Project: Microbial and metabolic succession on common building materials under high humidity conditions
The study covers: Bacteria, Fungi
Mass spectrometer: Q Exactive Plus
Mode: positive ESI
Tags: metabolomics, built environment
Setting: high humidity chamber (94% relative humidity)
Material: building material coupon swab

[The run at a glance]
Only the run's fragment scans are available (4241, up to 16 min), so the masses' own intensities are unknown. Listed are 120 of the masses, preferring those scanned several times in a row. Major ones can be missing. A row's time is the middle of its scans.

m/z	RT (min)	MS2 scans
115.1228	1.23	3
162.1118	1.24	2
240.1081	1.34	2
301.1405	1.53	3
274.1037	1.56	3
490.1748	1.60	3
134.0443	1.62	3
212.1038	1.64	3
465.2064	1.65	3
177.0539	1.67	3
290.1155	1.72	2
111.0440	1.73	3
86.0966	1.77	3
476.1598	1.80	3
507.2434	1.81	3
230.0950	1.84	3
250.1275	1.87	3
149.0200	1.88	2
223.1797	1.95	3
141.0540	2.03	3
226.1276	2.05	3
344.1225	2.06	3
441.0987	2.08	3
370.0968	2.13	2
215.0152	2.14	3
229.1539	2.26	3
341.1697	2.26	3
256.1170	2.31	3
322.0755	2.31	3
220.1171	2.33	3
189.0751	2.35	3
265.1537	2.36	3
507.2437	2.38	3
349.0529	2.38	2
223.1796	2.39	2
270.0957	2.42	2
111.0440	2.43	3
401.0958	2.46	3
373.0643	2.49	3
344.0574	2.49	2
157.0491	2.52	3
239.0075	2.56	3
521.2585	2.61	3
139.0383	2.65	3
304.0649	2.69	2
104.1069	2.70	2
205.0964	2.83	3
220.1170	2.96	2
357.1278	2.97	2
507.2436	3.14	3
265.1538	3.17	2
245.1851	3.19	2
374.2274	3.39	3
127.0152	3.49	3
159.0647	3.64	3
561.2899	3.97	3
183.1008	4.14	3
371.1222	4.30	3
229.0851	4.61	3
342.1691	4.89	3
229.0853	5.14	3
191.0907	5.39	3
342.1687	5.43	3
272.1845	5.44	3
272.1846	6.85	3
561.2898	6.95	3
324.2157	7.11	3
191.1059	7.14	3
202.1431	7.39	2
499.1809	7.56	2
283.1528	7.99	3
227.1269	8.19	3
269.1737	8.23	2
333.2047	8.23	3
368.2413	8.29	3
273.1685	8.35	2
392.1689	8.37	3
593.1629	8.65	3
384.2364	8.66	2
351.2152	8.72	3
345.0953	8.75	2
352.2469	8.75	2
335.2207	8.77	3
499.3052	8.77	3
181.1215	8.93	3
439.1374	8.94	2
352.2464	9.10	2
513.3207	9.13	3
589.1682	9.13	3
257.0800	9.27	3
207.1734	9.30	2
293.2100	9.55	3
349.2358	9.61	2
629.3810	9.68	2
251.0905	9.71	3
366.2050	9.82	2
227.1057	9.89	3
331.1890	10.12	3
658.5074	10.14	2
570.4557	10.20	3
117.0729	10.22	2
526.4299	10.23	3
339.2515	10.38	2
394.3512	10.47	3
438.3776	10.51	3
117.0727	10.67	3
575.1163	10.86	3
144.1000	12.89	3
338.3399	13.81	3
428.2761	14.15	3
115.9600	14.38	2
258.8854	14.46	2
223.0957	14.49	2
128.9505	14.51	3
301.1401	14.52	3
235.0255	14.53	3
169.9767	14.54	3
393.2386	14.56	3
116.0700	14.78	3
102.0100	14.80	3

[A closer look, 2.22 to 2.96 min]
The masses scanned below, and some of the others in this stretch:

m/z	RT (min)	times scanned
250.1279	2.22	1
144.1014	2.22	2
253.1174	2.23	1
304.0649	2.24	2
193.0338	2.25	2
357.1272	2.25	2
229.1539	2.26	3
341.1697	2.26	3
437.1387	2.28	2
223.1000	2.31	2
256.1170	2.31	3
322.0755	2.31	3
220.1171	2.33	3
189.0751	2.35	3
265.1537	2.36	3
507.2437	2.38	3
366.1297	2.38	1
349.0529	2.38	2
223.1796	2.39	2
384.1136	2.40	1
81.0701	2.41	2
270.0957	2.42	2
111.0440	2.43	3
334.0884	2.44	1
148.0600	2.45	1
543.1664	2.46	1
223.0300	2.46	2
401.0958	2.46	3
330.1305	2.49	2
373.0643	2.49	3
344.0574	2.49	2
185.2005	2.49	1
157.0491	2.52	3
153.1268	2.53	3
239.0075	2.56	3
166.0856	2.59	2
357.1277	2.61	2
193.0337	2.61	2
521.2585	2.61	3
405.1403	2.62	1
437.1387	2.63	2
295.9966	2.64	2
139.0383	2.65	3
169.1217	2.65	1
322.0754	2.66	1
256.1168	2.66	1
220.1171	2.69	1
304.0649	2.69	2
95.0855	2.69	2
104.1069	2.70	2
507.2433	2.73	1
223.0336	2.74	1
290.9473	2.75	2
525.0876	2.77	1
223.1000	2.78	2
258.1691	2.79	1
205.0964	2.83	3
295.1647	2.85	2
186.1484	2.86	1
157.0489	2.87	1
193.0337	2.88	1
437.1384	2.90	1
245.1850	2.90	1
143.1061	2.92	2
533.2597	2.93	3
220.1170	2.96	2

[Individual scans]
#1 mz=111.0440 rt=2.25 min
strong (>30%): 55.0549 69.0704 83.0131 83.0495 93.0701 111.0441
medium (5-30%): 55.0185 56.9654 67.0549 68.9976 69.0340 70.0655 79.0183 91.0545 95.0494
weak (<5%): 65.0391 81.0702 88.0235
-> Neutral losses: CO to 83.0495, C2H4 to 83.0131, C3H6 to 68.9976, CO2 to 67.0549. Small ions: 95.0494 C6H7O+, 83.0495 C5H7O+, 83.0131 C4H3O2+, 79.0183 C5H3O+, 55.0549 C4H7+. Formula: undetermined. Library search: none.

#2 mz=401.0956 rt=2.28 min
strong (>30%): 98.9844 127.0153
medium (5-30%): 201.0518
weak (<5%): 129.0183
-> Best ion formula, uncertain: C10H27O12P2+.

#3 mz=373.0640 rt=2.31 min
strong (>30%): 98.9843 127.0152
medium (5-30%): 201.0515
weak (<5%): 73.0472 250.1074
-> Ranked ion formulas (unconfirmed): C16H18N2NaO3S2+ 0.20; C10H18N2O11P+ 0.09. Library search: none.

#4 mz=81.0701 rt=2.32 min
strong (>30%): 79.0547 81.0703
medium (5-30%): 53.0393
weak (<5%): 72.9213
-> Neutral losses: C2H4 to 53.0393. Ion formula C6H9+; adduct and structure open.

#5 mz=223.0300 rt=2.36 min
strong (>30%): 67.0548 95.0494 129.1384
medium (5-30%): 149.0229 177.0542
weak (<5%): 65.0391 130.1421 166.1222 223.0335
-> Formula: undetermined. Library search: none.

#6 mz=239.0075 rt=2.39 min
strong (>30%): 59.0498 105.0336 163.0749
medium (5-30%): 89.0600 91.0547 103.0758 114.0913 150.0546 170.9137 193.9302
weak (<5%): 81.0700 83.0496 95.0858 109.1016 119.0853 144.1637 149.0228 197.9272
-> Small ions: 59.0498 C3H7O+. Formula: undetermined. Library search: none.

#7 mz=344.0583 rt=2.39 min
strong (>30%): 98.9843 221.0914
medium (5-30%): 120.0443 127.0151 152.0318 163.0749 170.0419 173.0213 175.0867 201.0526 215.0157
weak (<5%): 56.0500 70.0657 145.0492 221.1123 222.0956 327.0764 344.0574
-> Neutral losses: C5H7NO3 to 215.0157. Ion C11H15NNaO10+, likely [M+Na]+ of C11H15NO10; structure open. This scan alone may not settle the call.

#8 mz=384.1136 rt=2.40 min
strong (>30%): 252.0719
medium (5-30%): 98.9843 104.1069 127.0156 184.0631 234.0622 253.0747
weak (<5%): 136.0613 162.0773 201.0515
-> Formula C14H17N5O8, ion [M+H]+. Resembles S-N6-succinyladenosine (O=C(O)CC(Nc1ncnc2c1ncn2C1OC(CO)C(O)C1O)C(=O)O) but not peak for peak; possibly an isomer. Belongs to Nucleosides, nucleotides, and analogues / Purine nucleosides.

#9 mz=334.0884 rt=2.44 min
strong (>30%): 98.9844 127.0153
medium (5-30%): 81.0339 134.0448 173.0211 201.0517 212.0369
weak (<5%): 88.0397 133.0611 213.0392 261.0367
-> Small ions: 81.0339 C5H5O+. Ranked ion formulas (unconfirmed): C14H17NNaO7+ 0.66; C11H21KNO8+ 0.18; C9H21NO10P+ 0.16. The first would be C14H17NO7 as [M+Na]+. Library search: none.

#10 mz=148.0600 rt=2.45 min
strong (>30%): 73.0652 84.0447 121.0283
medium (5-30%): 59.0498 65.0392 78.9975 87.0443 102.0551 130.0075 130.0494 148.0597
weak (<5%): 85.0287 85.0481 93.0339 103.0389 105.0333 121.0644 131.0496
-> [M+H]+ of C5H9NO4: glutamic acid, NC(CCC(=O)O)C(=O)O. Likely class: Carboxylic acids and derivatives.
Possible structures for C5H9NO4 [M+H]+ (probability):
  glutamic acid, NC(CCC(=O)O)C(=O)O, p=0.91
  other, p=0.09

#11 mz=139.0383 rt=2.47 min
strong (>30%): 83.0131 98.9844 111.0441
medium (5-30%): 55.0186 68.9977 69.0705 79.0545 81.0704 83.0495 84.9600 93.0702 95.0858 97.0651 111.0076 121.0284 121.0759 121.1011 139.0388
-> Ion formula C7H7O3+; adduct and structure open.

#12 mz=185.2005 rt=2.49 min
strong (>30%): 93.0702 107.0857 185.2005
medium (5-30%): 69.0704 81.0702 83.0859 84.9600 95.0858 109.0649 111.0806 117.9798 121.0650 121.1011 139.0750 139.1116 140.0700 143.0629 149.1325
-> Small ions: 83.0859 C6H11+, 69.0704 C5H9+. Formula: undetermined. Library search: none.

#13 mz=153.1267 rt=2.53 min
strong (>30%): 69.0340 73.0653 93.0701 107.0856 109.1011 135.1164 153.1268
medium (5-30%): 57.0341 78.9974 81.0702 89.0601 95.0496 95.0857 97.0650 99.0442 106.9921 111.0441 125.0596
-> Ion formula C10H17O+; adduct and structure open.

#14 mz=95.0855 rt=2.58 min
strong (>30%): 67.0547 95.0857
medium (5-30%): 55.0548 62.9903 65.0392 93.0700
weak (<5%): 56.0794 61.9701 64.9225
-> Ion formula C7H11+; adduct and structure open.

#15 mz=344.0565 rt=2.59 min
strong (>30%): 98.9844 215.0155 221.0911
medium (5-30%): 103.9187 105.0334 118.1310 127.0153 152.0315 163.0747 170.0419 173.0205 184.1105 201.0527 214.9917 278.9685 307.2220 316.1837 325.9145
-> Neutral losses: C5H7NO3 to 215.0155. Ion C11H15NNaO10+, likely [M+Na]+ of C11H15NO10; structure open. Likely class: Carboxylic acids and derivatives.
Possible structures for C11H15NO10 [M+Na]+ (probability):
  NC(CCC(=O)OC(CC(=O)O)(CC(=O)O)C(=O)O)C(=O)O, p=0.07
  NC(CCC(=O)OC(C(=O)O)C(CC(=O)O)C(=O)O)C(=O)O, p=0.03
  O=C(O)CCC(NC(=O)C(O)(CC(=O)O)CC(=O)O)C(=O)O, p=0.03
  O=C(O)CCC(NC(=O)CC(O)(CC(=O)O)C(=O)O)C(=O)O, p=0.03
  other, p=0.84

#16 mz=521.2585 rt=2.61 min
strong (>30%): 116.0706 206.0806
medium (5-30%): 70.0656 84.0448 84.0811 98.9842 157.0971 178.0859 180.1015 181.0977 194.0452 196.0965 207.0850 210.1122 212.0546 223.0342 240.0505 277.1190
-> Small ions: 157.0971 C7H13N2O2+, 116.0706 C5H10NO2+, 84.0811 C5H10N+, 84.0448 C4H6NO+, 70.0656 C4H8N+. Ranked ion formulas (unconfirmed): C25H37N4O8+ 0.10. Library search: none.

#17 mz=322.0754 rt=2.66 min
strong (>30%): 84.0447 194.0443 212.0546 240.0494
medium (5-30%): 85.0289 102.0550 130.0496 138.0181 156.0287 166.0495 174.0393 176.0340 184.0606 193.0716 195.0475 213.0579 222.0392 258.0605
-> Ion C11H16NO10+, likely [M+H]+ of C11H15NO10; structure open. Likely class: Carboxylic acids and derivatives.

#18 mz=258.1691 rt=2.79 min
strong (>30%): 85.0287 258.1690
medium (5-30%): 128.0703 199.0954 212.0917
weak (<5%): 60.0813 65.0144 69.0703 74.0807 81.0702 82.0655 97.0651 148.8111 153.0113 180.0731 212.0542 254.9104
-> Level 3: CAR 6:1 | C13H23NO4 | [M+H]+.

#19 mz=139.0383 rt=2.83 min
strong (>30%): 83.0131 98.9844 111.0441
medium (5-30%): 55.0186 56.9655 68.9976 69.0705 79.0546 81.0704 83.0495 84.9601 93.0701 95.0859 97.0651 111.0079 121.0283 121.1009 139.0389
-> Ion formula C7H7O3+; adduct and structure open.

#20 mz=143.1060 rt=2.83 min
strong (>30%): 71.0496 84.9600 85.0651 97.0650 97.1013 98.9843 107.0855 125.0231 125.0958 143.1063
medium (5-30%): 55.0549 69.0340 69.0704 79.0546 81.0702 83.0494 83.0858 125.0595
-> Ion C8H15O2+, likely [M+H]+ of C8H14O2; structure open.

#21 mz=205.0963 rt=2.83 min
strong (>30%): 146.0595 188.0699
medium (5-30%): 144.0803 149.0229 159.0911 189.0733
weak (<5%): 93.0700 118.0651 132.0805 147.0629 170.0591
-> [M+H]+ of Tryptophan (C11H12N2O2); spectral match. NC(Cc1c[nH]c2ccccc12)C(=O)O Could also be O=C(O)CNCc1c[nH]c2ccccc12. Belongs to Indoles and derivatives.

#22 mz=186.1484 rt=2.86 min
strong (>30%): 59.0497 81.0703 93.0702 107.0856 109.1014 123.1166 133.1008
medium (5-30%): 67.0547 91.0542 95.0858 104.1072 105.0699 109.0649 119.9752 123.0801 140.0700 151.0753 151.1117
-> Ion C10H20NO2+, likely [M+NH4]+ of C10H16O2; structure open.
Possible structures for C10H16O2 [M+NH4]+ (probability):
  UNII-X12NB2ST6R, CCC=CCCC1CCC(=O)O1, p=0.17
  Jasmine lactone, CCC=CCC1CCCC(=O)O1, p=0.05
  other, p=0.78

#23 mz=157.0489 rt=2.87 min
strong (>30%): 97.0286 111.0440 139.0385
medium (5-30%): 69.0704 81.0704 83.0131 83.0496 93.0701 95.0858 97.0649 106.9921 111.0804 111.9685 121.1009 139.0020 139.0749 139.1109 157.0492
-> Ion formula C7H9O4+; adduct and structure open.

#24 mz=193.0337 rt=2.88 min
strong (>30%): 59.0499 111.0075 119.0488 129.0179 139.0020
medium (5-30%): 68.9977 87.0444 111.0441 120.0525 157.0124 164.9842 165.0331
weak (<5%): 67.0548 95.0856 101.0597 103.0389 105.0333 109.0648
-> Ion C6H9O7+, likely [M+H]+ of C6H8O7; structure open.
Possible structures for C6H8O7 [M+H]+ (probability):
  Citric acid, O=C(O)CC(O)(CC(=O)O)C(=O)O, p=0.48
  2-(dioxiran-3-ylmethyl)-2-hydroxybutanedioic acid, O=C(O)CC(O)(CC1OO1)C(=O)O, p=0.06
  2-[(3R)-3,5,5-trihydroxy-2-oxooxolan-3-yl]acetic acid, O=C(O)CC1(O)CC(O)(O)OC1=O, p=0.03
  other, p=0.43

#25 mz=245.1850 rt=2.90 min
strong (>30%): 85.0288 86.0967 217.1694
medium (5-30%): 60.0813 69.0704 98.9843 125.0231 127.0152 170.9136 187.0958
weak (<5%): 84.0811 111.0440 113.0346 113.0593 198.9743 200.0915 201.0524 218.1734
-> Ion C12H25N2O3+, likely [M+H]+ of C12H24N2O3; structure open. Likely class: Carboxylic acids and derivatives.
Possible structures for C12H24N2O3 [M+H]+ (probability):
  Isoleucylisoleucine, CCC(C)C(N)C(=O)NC(C(=O)O)C(C)CC, p=0.06
  Leucylleucine, CC(C)CC(N)C(=O)NC(CC(C)C)C(=O)O, p=0.04
  other, p=0.90

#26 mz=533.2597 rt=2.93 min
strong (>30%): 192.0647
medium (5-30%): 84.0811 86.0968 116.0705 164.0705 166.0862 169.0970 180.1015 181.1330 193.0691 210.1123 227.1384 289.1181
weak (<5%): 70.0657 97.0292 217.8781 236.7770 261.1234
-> Small ions: 169.0970 C8H13N2O2+, 116.0705 C5H10NO2+, 86.0968 C5H12N+, 84.0811 C5H10N+. Formula: undetermined. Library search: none.

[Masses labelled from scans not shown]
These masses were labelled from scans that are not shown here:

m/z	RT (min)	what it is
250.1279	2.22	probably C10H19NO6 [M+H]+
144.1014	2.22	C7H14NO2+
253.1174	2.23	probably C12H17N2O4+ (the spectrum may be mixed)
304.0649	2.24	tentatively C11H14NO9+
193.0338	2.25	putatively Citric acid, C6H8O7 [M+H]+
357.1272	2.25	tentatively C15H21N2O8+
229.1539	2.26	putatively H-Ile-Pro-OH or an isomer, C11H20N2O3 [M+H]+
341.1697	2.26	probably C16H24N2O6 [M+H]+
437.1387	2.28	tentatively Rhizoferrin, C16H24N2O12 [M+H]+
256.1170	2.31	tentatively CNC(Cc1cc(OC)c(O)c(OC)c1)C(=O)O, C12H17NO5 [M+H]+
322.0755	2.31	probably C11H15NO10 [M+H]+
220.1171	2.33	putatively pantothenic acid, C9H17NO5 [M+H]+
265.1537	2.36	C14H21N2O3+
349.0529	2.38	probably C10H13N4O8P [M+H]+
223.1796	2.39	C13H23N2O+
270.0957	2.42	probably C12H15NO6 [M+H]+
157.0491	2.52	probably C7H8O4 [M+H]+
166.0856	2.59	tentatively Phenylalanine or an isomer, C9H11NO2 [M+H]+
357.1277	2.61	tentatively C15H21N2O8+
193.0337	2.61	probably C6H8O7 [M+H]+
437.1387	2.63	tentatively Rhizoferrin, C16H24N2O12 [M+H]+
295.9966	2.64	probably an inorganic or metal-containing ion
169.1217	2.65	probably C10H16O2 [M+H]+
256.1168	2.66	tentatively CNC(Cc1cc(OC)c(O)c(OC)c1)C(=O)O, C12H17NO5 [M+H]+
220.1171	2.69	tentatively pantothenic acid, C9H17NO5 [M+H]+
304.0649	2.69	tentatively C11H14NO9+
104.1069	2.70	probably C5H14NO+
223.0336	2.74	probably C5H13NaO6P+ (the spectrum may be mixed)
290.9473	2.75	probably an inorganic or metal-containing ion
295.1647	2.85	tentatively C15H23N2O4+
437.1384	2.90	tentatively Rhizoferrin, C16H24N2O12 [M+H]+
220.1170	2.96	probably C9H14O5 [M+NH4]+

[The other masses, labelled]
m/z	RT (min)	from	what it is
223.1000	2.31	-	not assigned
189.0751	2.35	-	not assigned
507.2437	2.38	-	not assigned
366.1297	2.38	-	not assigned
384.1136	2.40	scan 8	tentatively S-N6-succinyladenosine or an isomer, C14H17N5O8 [M+H]+
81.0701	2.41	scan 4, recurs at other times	probably C6H9+ (perhaps background, or a peak's tail)
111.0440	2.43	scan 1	not assigned
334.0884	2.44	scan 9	not assigned
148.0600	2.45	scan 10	glutamic acid, C5H9NO4 [M+H]+
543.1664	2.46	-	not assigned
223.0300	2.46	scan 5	not assigned
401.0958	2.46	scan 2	tentatively C10H27O12P2+
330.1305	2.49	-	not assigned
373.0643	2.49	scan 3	not assigned
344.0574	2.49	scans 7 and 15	probably C11H15NO10 [M+Na]+
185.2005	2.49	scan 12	not assigned
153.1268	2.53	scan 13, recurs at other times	C10H17O+ (perhaps background, or a peak's tail)
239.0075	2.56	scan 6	not assigned
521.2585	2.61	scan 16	not assigned
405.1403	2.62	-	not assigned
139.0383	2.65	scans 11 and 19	C7H7O3+
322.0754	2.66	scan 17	probably C11H15NO10 [M+H]+
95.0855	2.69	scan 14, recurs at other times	C7H11+ (perhaps background, or a peak's tail)
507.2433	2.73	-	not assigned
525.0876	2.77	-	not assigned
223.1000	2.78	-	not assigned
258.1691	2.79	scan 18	CAR 6:1, C13H23NO4 [M+H]+
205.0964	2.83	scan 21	putatively Tryptophan or an isomer, C11H12N2O2 [M+H]+
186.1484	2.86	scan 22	probably C10H16O2 [M+NH4]+
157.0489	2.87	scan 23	C7H9O4+
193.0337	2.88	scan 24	probably C6H8O7 [M+H]+
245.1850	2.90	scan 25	probably C12H24N2O3 [M+H]+
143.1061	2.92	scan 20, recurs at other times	probably C8H14O2 [M+H]+ (perhaps background, or a peak's tail)
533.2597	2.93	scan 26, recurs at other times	not assigned (perhaps background, or a peak's tail)